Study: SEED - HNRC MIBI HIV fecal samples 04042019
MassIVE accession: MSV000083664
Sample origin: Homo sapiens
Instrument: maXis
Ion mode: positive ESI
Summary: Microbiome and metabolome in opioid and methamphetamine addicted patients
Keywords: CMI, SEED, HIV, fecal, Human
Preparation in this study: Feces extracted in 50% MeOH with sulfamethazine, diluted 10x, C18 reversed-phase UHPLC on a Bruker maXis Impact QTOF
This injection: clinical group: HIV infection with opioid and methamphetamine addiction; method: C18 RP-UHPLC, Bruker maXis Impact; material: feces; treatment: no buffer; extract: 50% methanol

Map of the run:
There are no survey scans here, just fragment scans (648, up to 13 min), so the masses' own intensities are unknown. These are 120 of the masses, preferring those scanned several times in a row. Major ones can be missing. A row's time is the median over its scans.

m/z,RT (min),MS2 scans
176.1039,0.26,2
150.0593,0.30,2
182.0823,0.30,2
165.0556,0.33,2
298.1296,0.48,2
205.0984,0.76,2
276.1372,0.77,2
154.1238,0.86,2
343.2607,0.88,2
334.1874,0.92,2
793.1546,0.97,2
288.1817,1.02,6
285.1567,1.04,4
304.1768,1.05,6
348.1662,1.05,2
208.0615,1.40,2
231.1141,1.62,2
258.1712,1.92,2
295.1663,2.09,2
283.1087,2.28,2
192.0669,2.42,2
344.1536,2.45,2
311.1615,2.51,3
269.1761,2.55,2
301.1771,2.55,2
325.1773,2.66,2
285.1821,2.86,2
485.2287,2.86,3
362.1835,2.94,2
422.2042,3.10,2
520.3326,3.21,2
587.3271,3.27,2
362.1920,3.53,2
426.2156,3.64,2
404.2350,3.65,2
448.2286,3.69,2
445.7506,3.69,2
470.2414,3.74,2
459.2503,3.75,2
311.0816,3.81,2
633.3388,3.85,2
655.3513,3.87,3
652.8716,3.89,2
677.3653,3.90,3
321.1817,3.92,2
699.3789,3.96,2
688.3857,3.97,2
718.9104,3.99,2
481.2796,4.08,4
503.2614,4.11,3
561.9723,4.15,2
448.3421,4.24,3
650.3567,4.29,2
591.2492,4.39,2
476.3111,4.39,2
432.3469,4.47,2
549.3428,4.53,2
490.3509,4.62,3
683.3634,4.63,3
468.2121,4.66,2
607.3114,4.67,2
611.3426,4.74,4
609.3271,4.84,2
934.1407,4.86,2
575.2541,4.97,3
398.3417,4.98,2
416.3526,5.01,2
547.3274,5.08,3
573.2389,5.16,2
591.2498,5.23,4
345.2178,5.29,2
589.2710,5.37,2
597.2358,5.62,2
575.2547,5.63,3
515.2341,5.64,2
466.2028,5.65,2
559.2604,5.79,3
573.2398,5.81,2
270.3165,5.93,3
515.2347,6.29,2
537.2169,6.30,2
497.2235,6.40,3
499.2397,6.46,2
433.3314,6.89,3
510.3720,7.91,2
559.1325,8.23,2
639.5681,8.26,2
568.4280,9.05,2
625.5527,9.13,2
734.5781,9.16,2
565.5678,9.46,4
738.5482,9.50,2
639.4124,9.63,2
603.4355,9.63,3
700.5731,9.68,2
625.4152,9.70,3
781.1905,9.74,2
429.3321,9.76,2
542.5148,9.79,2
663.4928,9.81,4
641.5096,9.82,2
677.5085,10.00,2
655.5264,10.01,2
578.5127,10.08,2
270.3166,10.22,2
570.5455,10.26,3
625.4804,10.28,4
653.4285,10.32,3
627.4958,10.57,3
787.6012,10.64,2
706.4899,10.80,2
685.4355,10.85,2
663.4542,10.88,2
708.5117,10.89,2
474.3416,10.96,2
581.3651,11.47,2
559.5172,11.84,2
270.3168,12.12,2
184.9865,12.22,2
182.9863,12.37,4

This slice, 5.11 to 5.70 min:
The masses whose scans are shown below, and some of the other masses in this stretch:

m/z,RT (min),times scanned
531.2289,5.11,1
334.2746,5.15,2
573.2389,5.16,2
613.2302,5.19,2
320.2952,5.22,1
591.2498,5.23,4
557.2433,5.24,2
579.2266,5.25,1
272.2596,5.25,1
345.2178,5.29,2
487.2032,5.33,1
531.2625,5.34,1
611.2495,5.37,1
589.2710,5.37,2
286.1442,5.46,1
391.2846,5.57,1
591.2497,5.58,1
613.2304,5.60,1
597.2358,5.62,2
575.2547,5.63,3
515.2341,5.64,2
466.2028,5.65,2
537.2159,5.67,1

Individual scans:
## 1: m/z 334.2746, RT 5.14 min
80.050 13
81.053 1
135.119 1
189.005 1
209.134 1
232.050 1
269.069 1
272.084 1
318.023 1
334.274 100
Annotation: Best ion formula, uncertain: C21H36NO2+. Confidence 0.72.
Peak assignments: 334.274 precursor | 135.119 C10H15+ (loss of C11H21NO2) | 80.050 C5H6N+

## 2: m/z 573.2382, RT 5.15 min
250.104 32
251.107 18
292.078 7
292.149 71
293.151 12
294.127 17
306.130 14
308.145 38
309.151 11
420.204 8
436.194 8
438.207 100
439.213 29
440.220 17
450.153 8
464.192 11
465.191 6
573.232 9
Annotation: Ion C33H34FN2O6+, likely [M+H]+ of C33H33FN2O6; structure open. Confidence 0.83. Likely class: Pyrroles.
Peak assignments: 465.191 C31H26FO3+ (loss of C2H8N2O3) | 250.104 C17H13FN+

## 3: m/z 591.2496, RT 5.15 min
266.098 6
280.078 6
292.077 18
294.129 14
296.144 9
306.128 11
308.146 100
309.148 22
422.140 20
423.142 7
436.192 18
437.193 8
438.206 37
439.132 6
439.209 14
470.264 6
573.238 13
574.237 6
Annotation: Ion C33H36FN2O7+, likely [M+H]+ of C33H35FN2O7; structure open. Confidence 0.93.
Peak assignments: 573.238 C33H34FN2O6+ (loss of H2O) | 439.132 C23H20FN2O6+ (loss of C10H16O) | 422.140 C24H21FNO5+ (loss of C9H15NO2)

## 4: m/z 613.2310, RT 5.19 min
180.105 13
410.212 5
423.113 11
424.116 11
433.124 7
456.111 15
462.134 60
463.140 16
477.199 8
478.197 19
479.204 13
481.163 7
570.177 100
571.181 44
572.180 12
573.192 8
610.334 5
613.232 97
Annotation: Elutes with scan 3, and together they fit one molecule, C33H35FN2O7, as [M+H]+ there and [M+Na]+ here. That would make the ion C33H35FN2NaO7+.
Peak assignments: 613.232 precursor | 423.113 C24H17FN2NaO3+ (loss of C9H18O4)

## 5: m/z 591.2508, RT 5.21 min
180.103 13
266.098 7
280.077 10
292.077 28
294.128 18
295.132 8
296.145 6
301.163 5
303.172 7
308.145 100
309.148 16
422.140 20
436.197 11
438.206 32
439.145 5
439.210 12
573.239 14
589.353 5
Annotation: Ion C33H36FN2O7+, likely [M+H]+ of C33H35FN2O7; structure open. Confidence 0.91.
Peak assignments: 573.239 C33H34FN2O6+ (loss of H2O) | 422.140 C24H21FNO5+ (loss of C9H15NO2)

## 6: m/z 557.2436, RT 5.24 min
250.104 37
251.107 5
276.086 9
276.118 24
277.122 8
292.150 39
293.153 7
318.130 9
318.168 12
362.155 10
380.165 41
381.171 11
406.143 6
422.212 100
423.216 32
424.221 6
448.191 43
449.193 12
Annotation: Ion C33H34FN2O5+, likely [M+H]+ of C33H33FN2O5; structure open. Confidence 0.99.
Candidates for C33H33FN2O5 [M+H]+, with the chance of each: P-Hydroxyatorvastatin lactone, CC(C)c1c(C(=O)Nc2ccc(O)cc2)c(-c2ccccc2)c(-c2ccc(F)cc2)n1CCC1CC(O)CC(=O)O1 0.14 | O-Hydroxyatorvastatin lactone, CC(C)c1c(C(=O)Nc2ccccc2O)c(-c2ccccc2)c(-c2ccc(F)cc2)n1CCC1CC(O)CC(=O)O1 0.09 | CC(C)c1c(C(=O)Nc2ccc(O)cc2)c(-c2ccccc2)c(-c2ccc(F)cc2)n1CCC(O)CC=CC(=O)O (in silico) 0.06 | other 0.71
Peak assignments: 406.143 C27H20NO3+ (loss of C6H14FNO2) | 318.168 C22H21FN+ | 292.150 C20H19FN+ | 276.118 C19H15FN+ | 250.104 C17H13FN+

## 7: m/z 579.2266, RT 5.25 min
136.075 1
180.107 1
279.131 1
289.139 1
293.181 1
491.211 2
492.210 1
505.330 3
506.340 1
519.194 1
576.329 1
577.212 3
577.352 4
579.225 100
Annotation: Appears at about the same time as scan 6, and the two masses fit one molecule, C33H33FN2O5, as [M+H]+ there and [M+Na]+ here. So this ion is probably C33H33FN2NaO5+.

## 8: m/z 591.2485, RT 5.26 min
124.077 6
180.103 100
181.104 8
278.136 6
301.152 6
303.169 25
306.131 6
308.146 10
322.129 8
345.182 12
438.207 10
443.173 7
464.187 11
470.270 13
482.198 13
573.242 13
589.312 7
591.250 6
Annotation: Ion C33H36FN2O7+, likely [M+H]+ of C33H35FN2O7; structure open. A better scan would help confirm this. Confidence 0.86.
Peak assignments: 591.250 precursor | 573.242 C33H34FN2O6+ (loss of H2O) | 470.270 C31H36NO3+ (loss of C2FNO4) | 278.136 C19H17FN+

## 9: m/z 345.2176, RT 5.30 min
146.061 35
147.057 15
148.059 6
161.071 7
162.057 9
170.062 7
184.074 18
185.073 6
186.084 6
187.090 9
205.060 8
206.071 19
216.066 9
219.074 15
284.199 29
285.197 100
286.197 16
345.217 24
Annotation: Ion C20H29N2O3+, likely [M+H]+ of C20H28N2O3; structure open. Confidence 0.84.
Peak assignments: 345.217 precursor | 285.197 C18H25N2O+ (loss of C2H4O2) | 216.066 C12H10NO3+ (loss of C8H19N) | 187.090 C11H11N2O+ (loss of C9H18O2) | 185.073 C11H9N2O+ (loss of C9H20O2) | 170.062 C11H8NO+ (loss of C9H21NO2) | 162.057 C9H8NO2+ (loss of C11H21NO) | 161.071 C9H9N2O+ (loss of C11H20O2) | 147.057 C8H7N2O+ (loss of C12H22O2) | 146.061 C9H8NO+ (loss of C11H21NO2)

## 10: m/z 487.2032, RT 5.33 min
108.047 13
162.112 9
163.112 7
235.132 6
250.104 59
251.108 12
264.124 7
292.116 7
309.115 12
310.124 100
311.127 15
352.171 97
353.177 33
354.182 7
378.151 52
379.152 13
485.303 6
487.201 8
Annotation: Ion C29H28FN2O4+, likely [M+H]+ of C29H27FN2O4; structure open. Confidence 0.94.
Candidates for C29H27FN2O4 [M+H]+, with the chance of each: CC(C)c1c(C(=O)Nc2ccc(O)cc2)c(-c2ccccc2)c(-c2ccc(F)cc2)n1CCC(=O)O (in silico) 0.22 | other 0.78
Peak assignments: 487.201 precursor | 309.115 C19H17O4+ (loss of C10H11FN2) | 264.124 C14H18NO4+ | 250.104 C17H13FN+ | 235.132 C14H19O3+ | 162.112 C7H16NO3+ | 108.047 C3H7FNO2+

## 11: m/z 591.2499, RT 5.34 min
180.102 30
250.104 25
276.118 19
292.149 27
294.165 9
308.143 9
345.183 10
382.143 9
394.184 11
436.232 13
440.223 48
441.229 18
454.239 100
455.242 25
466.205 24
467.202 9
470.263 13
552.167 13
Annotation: Ion C33H36FN2O7+, likely [M+H]+ of C33H35FN2O7; structure open. Confidence 0.83.
Candidates for C33H35FN2O7 [M+H]+, with the chance of each: CC(C)c1c(C(=O)Nc2ccc(O)cc2O)c(-c2ccccc2)c(-c2ccc(F)cc2)n1CCC(O)CC(O)CC(=O)O 0.35 | CC(C)c1c(C(=O)Nc2ccccc2)c(-c2ccccc2)c(-c2ccc(F)cc2)n1CCC(O)CC(O)C(O)(O)C(=O)O 0.04 | CC(C)c1c(C(=O)Nc2ccccc2O)c(-c2ccccc2)c(-c2ccc(F)cc2)n1CCC(O)C(O)C(O)CC(=O)O (in silico) 0.04 | CC(C)c1c(C(=O)Nc2ccc(O)cc2)c(-c2ccccc2)c(-c2ccc(F)cc2)n1CCC(O)CC(O)C(O)C(=O)O (in silico) 0.04 | other 0.53
Peak assignments: 250.104 C17H13FN+ | 180.102 C10H14NO2+

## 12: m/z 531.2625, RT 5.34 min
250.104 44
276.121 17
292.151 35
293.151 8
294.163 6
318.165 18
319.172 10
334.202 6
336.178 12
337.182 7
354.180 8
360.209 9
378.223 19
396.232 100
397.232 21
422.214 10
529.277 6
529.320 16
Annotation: Ion C32H36FN2O4+, likely [M+H]+ of C32H35FN2O4; structure open. Confidence 0.90.
Candidates for C32H35FN2O4 [M+H]+, with the chance of each: CC(O)CC(O)CCn1c(-c2ccc(F)cc2)c(-c2ccccc2)c(C(=O)Nc2ccc(O)cc2)c1C(C)C (in silico) 0.13 | CC(O)CC(O)CCn1c(-c2ccc(F)cc2)c(-c2ccccc2)c(C(=O)Nc2ccccc2O)c1C(C)C (in silico) 0.07 | other 0.80
Peak assignments: 293.151 C15H21N2O4+ | 292.151 C20H19FN+ | 276.121 C19H15FN+ | 250.104 C17H13FN+

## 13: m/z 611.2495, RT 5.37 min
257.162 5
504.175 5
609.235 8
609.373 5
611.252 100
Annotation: Composition C34H37FN2NaO6+; not identified further. Another ion of the same compound would help confirm this.

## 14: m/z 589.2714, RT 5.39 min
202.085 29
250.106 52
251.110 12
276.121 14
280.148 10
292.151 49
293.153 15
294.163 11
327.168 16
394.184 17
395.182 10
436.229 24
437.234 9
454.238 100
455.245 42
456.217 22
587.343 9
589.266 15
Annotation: Ion C34H38FN2O6+, likely [M+H]+ of C34H37FN2O6; structure open. Confidence 0.94.
Candidates for C34H37FN2O6 [M+H]+, with the chance of each: COC(=O)CC(O)CC(O)CCn1c(-c2ccc(F)cc2)c(-c2ccccc2)c(C(=O)Nc2ccc(O)cc2)c1C(C)C (in silico) 0.06 | COC(=O)CC(O)CC(O)CCn1c(-c2ccc(F)cc2)c(-c2ccccc2)c(C(=O)Nc2ccccc2O)c1C(C)C (in silico) 0.06 | other 0.88
Peak assignments: 292.151 C20H19FN+ | 276.121 C19H15FN+ | 250.106 C17H13FN+

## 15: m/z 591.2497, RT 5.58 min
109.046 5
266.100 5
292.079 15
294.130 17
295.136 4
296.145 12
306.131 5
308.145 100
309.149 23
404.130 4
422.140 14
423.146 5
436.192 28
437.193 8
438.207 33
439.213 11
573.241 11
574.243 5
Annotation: Ion C33H36FN2O7+, likely [M+H]+ of C33H35FN2O7; structure open. Confidence 0.94.
Peak assignments: 573.241 C33H34FN2O6+ (loss of H2O) | 422.140 C24H21FNO5+ (loss of C9H15NO2) | 404.130 C24H19FNO4+ (loss of C9H17NO3) | 109.046 C7H6F+

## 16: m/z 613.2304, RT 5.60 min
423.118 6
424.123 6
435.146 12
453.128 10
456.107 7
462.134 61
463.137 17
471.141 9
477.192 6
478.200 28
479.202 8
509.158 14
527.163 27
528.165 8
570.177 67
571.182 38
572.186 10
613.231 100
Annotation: Comes out with scan 15, and together they fit one molecule, C33H35FN2O7, as [M+H]+ there and [M+Na]+ here. So this ion is probably C33H35FN2NaO7+.

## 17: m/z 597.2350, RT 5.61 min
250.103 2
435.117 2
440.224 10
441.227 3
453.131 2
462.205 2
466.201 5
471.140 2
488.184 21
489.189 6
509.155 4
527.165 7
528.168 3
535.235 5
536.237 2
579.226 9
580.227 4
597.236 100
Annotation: [M+Na]+ of C33H35FN2O6; probably ortho-Hydroxyatorvastatin, CC(C)c1c(C(=O)Nc2ccccc2O)c(-c2ccccc2)c(-c2ccc(F)cc2)n1CCC(O)CC(O)CC(=O)O or a near isomer. Confidence 0.80.
Candidates for C33H35FN2O6 [M+Na]+, with the chance of each: ortho-Hydroxyatorvastatin, CC(C)c1c(C(=O)Nc2ccccc2O)c(-c2ccccc2)c(-c2ccc(F)cc2)n1CCC(O)CC(O)CC(=O)O 0.45 | para-Hydroxyatorvastatin, CC(C)c1c(C(=O)Nc2ccc(O)cc2)c(-c2ccccc2)c(-c2ccc(F)cc2)n1CCC(O)CC(O)CC(=O)O 0.21 | CC(C)c1c(C(=O)Nc2cccc(O)c2)c(-c2ccccc2)c(-c2ccc(F)cc2)n1CCC(O)CC(O)CC(=O)O 0.04 | other 0.30
Peak assignments: 597.236 precursor | 579.226 C33H33FN2NaO5+ (loss of H2O) | 527.165 C28H25FN2NaO6+ (loss of C5H10) | 509.155 C28H23FN2NaO5+ (loss of C5H12O)

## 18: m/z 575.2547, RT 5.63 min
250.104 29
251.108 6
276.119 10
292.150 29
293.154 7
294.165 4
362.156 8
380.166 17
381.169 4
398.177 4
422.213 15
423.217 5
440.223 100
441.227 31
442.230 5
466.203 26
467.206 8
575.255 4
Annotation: Elutes with scan 17, and the two masses fit one molecule, C33H35FN2O6, as [M+Na]+ there and [M+H]+ here. Going by this scan only: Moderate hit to para-Hydroxyatorvastatin, CC(C)c1c(C(=O)Nc2ccc(O)cc2)c(-c2ccccc2)c(-c2ccc(F)cc2)n1CCC(O)CC(O)CC(=O)O; C33H35FN2O6 as [M+H]+. The formula is firmer than the structure. Ambiguous: ortho-Hydroxyatorvastatin (CC(C)c1c(C(=O)Nc2ccccc2O)c(-c2ccccc2)c(-c2ccc(F)cc2)n1CCC(O)CC(O)CC(=O)O) fits too.
Peak assignments: 575.255 precursor | 292.150 C20H19FN+ | 276.119 C19H15FN+ | 250.104 C17H13FN+

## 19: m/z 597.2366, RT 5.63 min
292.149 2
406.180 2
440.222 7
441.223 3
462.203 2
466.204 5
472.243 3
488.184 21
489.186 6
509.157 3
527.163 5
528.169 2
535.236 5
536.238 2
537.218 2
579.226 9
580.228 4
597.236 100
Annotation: [M+Na]+ of C33H35FN2O6; probably ortho-Hydroxyatorvastatin, CC(C)c1c(C(=O)Nc2ccccc2O)c(-c2ccccc2)c(-c2ccc(F)cc2)n1CCC(O)CC(O)CC(=O)O or a near isomer. Confidence 0.78.
Candidates for C33H35FN2O6 [M+Na]+, with the chance of each: ortho-Hydroxyatorvastatin, CC(C)c1c(C(=O)Nc2ccccc2O)c(-c2ccccc2)c(-c2ccc(F)cc2)n1CCC(O)CC(O)CC(=O)O 0.18 | para-Hydroxyatorvastatin, CC(C)c1c(C(=O)Nc2ccc(O)cc2)c(-c2ccccc2)c(-c2ccc(F)cc2)n1CCC(O)CC(O)CC(=O)O 0.14 | other 0.68
Peak assignments: 597.236 precursor | 579.226 C33H33FN2NaO5+ (loss of H2O) | 537.218 C31H31FN2NaO4+ (loss of C2H4O2) | 527.163 C28H25FN2NaO6+ (loss of C5H10) | 509.157 C28H23FN2NaO5+ (loss of C5H12O) | 472.243 C32H32FNNa+ (loss of CH3NO6)

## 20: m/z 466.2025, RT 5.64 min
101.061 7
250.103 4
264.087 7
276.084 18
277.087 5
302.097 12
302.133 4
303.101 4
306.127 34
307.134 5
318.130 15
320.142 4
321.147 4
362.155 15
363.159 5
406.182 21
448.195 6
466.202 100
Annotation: Ion C27H29FNO5+, likely [M+H]+ of C27H28FNO5; structure open. Confidence 0.92.
Candidates, with the chance of each: CC(C)c1c(C(=O)O)c(-c2ccccc2)c(-c2ccc(F)cc2)n1CCC1CC(O)CC(=O)O1 as [M+H]+ 0.08 | CC(C)n1c(CCC2CC(O)CC(=O)O2)c(-c2ccc(F)cc2)c(-c2ccccc2)c1C(=O)O as [M+H]+ 0.07 | CC(C)c1c2c(c(-c3ccc(F)cc3)n1CCC(O)CC(O)CC(=O)O)-c1ccccc1C2=O as [M+H]+ (in silico) 0.07 | CC(C)c1c(C(=O)O)c(-c2ccccc2)c(-c2ccc(F)cc2)n1CCC(O)CC(O)CC(=O)O as [M+H-H2O]+ 0.04 | other 0.74
Peak assignments: 466.202 precursor | 448.195 C27H27FNO4+ (loss of H2O) | 406.182 C25H25FNO3+ (loss of C2H4O2) | 321.147 C21H21O3+ (loss of C6H8FNO2) | 276.084 C18H11FNO+ (loss of C9H18O4) | 264.087 C13H14NO5+ | 250.103 C17H13FN+ | 101.061 C5H9O2+

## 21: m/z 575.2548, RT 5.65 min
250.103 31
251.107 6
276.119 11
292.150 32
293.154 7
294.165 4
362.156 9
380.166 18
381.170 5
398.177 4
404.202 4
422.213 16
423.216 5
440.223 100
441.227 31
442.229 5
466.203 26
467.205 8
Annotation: Elutes with scan 17, and the two masses fit one molecule, C33H35FN2O6, as [M+Na]+ there and [M+H]+ here. Tentatively ortho-Hydroxyatorvastatin, CC(C)c1c(C(=O)Nc2ccccc2O)c(-c2ccccc2)c(-c2ccc(F)cc2)n1CCC(O)CC(O)CC(=O)O (C33H35FN2O6, [M+H]+). Confidence 0.57.
Candidates for C33H35FN2O6 [M+H]+, with the chance of each: ortho-Hydroxyatorvastatin, CC(C)c1c(C(=O)Nc2ccccc2O)c(-c2ccccc2)c(-c2ccc(F)cc2)n1CCC(O)CC(O)CC(=O)O 0.57 | para-Hydroxyatorvastatin, CC(C)c1c(C(=O)Nc2ccc(O)cc2)c(-c2ccccc2)c(-c2ccc(F)cc2)n1CCC(O)CC(O)CC(=O)O 0.33 | CC(C)c1c(C(=O)Nc2cccc(O)c2)c(-c2ccccc2)c(-c2ccc(F)cc2)n1CCC(O)CC(O)CC(=O)O 0.06 | other 0.04
Peak assignments: 292.150 C20H19FN+ | 276.119 C19H15FN+ | 250.103 C17H13FN+

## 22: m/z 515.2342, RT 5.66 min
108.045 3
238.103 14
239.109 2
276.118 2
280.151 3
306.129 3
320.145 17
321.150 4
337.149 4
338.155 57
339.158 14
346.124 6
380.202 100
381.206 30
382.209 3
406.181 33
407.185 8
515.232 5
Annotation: Ion C31H32FN2O4+, likely [M+H]+ of C31H31FN2O4; structure open. Confidence 0.85.
Candidates for C31H31FN2O4 [M+H]+, with the chance of each: CC(C)c1c(C(=O)Nc2ccc(O)cc2)c(-c2ccccc2)c(-c2ccc(F)cc2)n1CCCCC(=O)O (in silico) 0.16 | other 0.84
Peak assignments: 515.232 precursor | 346.124 C22H17FNO2+ (loss of C9H15NO2) | 238.103 C16H13FN+

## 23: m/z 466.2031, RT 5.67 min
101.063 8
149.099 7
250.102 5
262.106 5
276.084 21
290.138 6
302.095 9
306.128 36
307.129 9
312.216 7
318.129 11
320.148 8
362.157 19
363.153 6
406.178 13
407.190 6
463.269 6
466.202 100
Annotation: Ion C27H29FNO5+, likely [M+H]+ of C27H28FNO5; structure open. A better scan would help confirm this. Confidence 0.88.
Candidates, with the chance of each: CC(C)c1c(C(=O)O)c(-c2ccccc2)c(-c2ccc(F)cc2)n1CCC1CC(O)CC(=O)O1 as [M+H]+ 0.07 | CC(C)n1c(CCC2CC(O)CC(=O)O2)c(-c2ccc(F)cc2)c(-c2ccccc2)c1C(=O)O as [M+H]+ 0.06 | CC(C)c1c2c(c(-c3ccc(F)cc3)n1CCC(O)CC(O)CC(=O)O)-c1ccccc1C2=O as [M+H]+ (in silico) 0.06 | CC(C)c1c(C(=O)O)c(-c2ccccc2)c(-c2ccc(F)cc2)n1CCC(O)CC(O)CC(=O)O as [M+H-H2O]+ 0.03 | other 0.78
Peak assignments: 466.202 precursor | 407.190 C25H27O5+ (loss of C2H2FN) | 320.148 C21H19FNO+ (loss of C6H10O4) | 276.084 C18H11FNO+ (loss of C9H18O4) | 262.106 C18H13FN+ | 149.099 C7H14FO2+

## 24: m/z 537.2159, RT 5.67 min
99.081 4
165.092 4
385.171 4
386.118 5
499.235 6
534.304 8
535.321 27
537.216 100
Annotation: Elutes with scan 22, and the two masses fit one molecule, C31H31FN2O4, as [M+H]+ there and [M+Na]+ here. The ion is then C31H31FN2NaO4+.

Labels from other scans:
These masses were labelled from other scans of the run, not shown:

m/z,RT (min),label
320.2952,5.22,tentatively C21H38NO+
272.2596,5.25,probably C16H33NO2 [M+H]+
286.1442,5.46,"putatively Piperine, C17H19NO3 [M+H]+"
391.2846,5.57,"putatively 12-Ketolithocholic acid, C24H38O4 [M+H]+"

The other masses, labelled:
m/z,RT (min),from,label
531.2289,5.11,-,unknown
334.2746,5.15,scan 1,tentatively C21H36NO2+
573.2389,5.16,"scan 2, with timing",probably [M+H-H2O]+ of the molecule that gives 591.2498 (C33H35FN2O7)
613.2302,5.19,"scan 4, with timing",probably [M+Na]+ of the molecule that gives 591.2498 (C33H35FN2O7)
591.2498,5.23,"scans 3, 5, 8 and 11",probably C33H35FN2O7 [M+H]+
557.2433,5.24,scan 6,probably C33H33FN2O5 [M+H]+
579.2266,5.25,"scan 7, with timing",probably [M+Na]+ of the molecule that gives 557.2433 (C33H33FN2O5)
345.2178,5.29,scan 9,probably C20H28N2O3 [M+H]+
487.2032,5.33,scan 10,probably C29H27FN2O4 [M+H]+
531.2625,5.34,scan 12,probably C32H35FN2O4 [M+H]+
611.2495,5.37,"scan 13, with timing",probably [M+Na]+ of the molecule that gives 589.2710 (C34H37FN2O6)
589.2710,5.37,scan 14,probably C34H37FN2O6 [M+H]+
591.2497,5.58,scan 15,probably C33H35FN2O7 [M+H]+
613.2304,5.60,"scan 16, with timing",probably [M+Na]+ of the molecule that gives 591.2497 (C33H35FN2O7)
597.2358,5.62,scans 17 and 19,"likely ortho-Hydroxyatorvastatin or an isomer, C33H35FN2O6 [M+Na]+"
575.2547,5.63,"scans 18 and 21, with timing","tentatively para-Hydroxyatorvastatin or an isomer, C33H35FN2O6 [M+H]+, though it may just be [M+H]+ of the molecule that gives 597.2358 (likely ortho-Hydroxyatorvastatin or an isomer)"
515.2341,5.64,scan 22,probably C31H31FN2O4 [M+H]+
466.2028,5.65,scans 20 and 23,probably C27H28FNO5 [M+H]+
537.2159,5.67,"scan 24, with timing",probably [M+Na]+ of the molecule that gives 515.2341 (C31H31FN2O4)

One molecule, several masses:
- At 5.23 min, 3 masses probably come from one molecule, C33H35FN2O7: 591.2498 [M+H]+, 613.2302 [M+Na]+ and 573.2389 [M+H-H2O]+.
- At 5.24 min, 2 masses probably come from one molecule, C33H33FN2O5: 557.2433 [M+H]+ and 579.2266 [M+Na]+.
- At 5.37 min, 2 masses probably come from one molecule, C34H37FN2O6: 589.2710 [M+H]+ and 611.2495 [M+Na]+.
- At 5.58 min, 2 masses probably come from one molecule, C33H35FN2O7: 591.2497 [M+H]+ and 613.2304 [M+Na]+.
- At 5.64 min, 2 masses probably come from one molecule, C31H31FN2O4: 515.2341 [M+H]+ and 537.2159 [M+Na]+.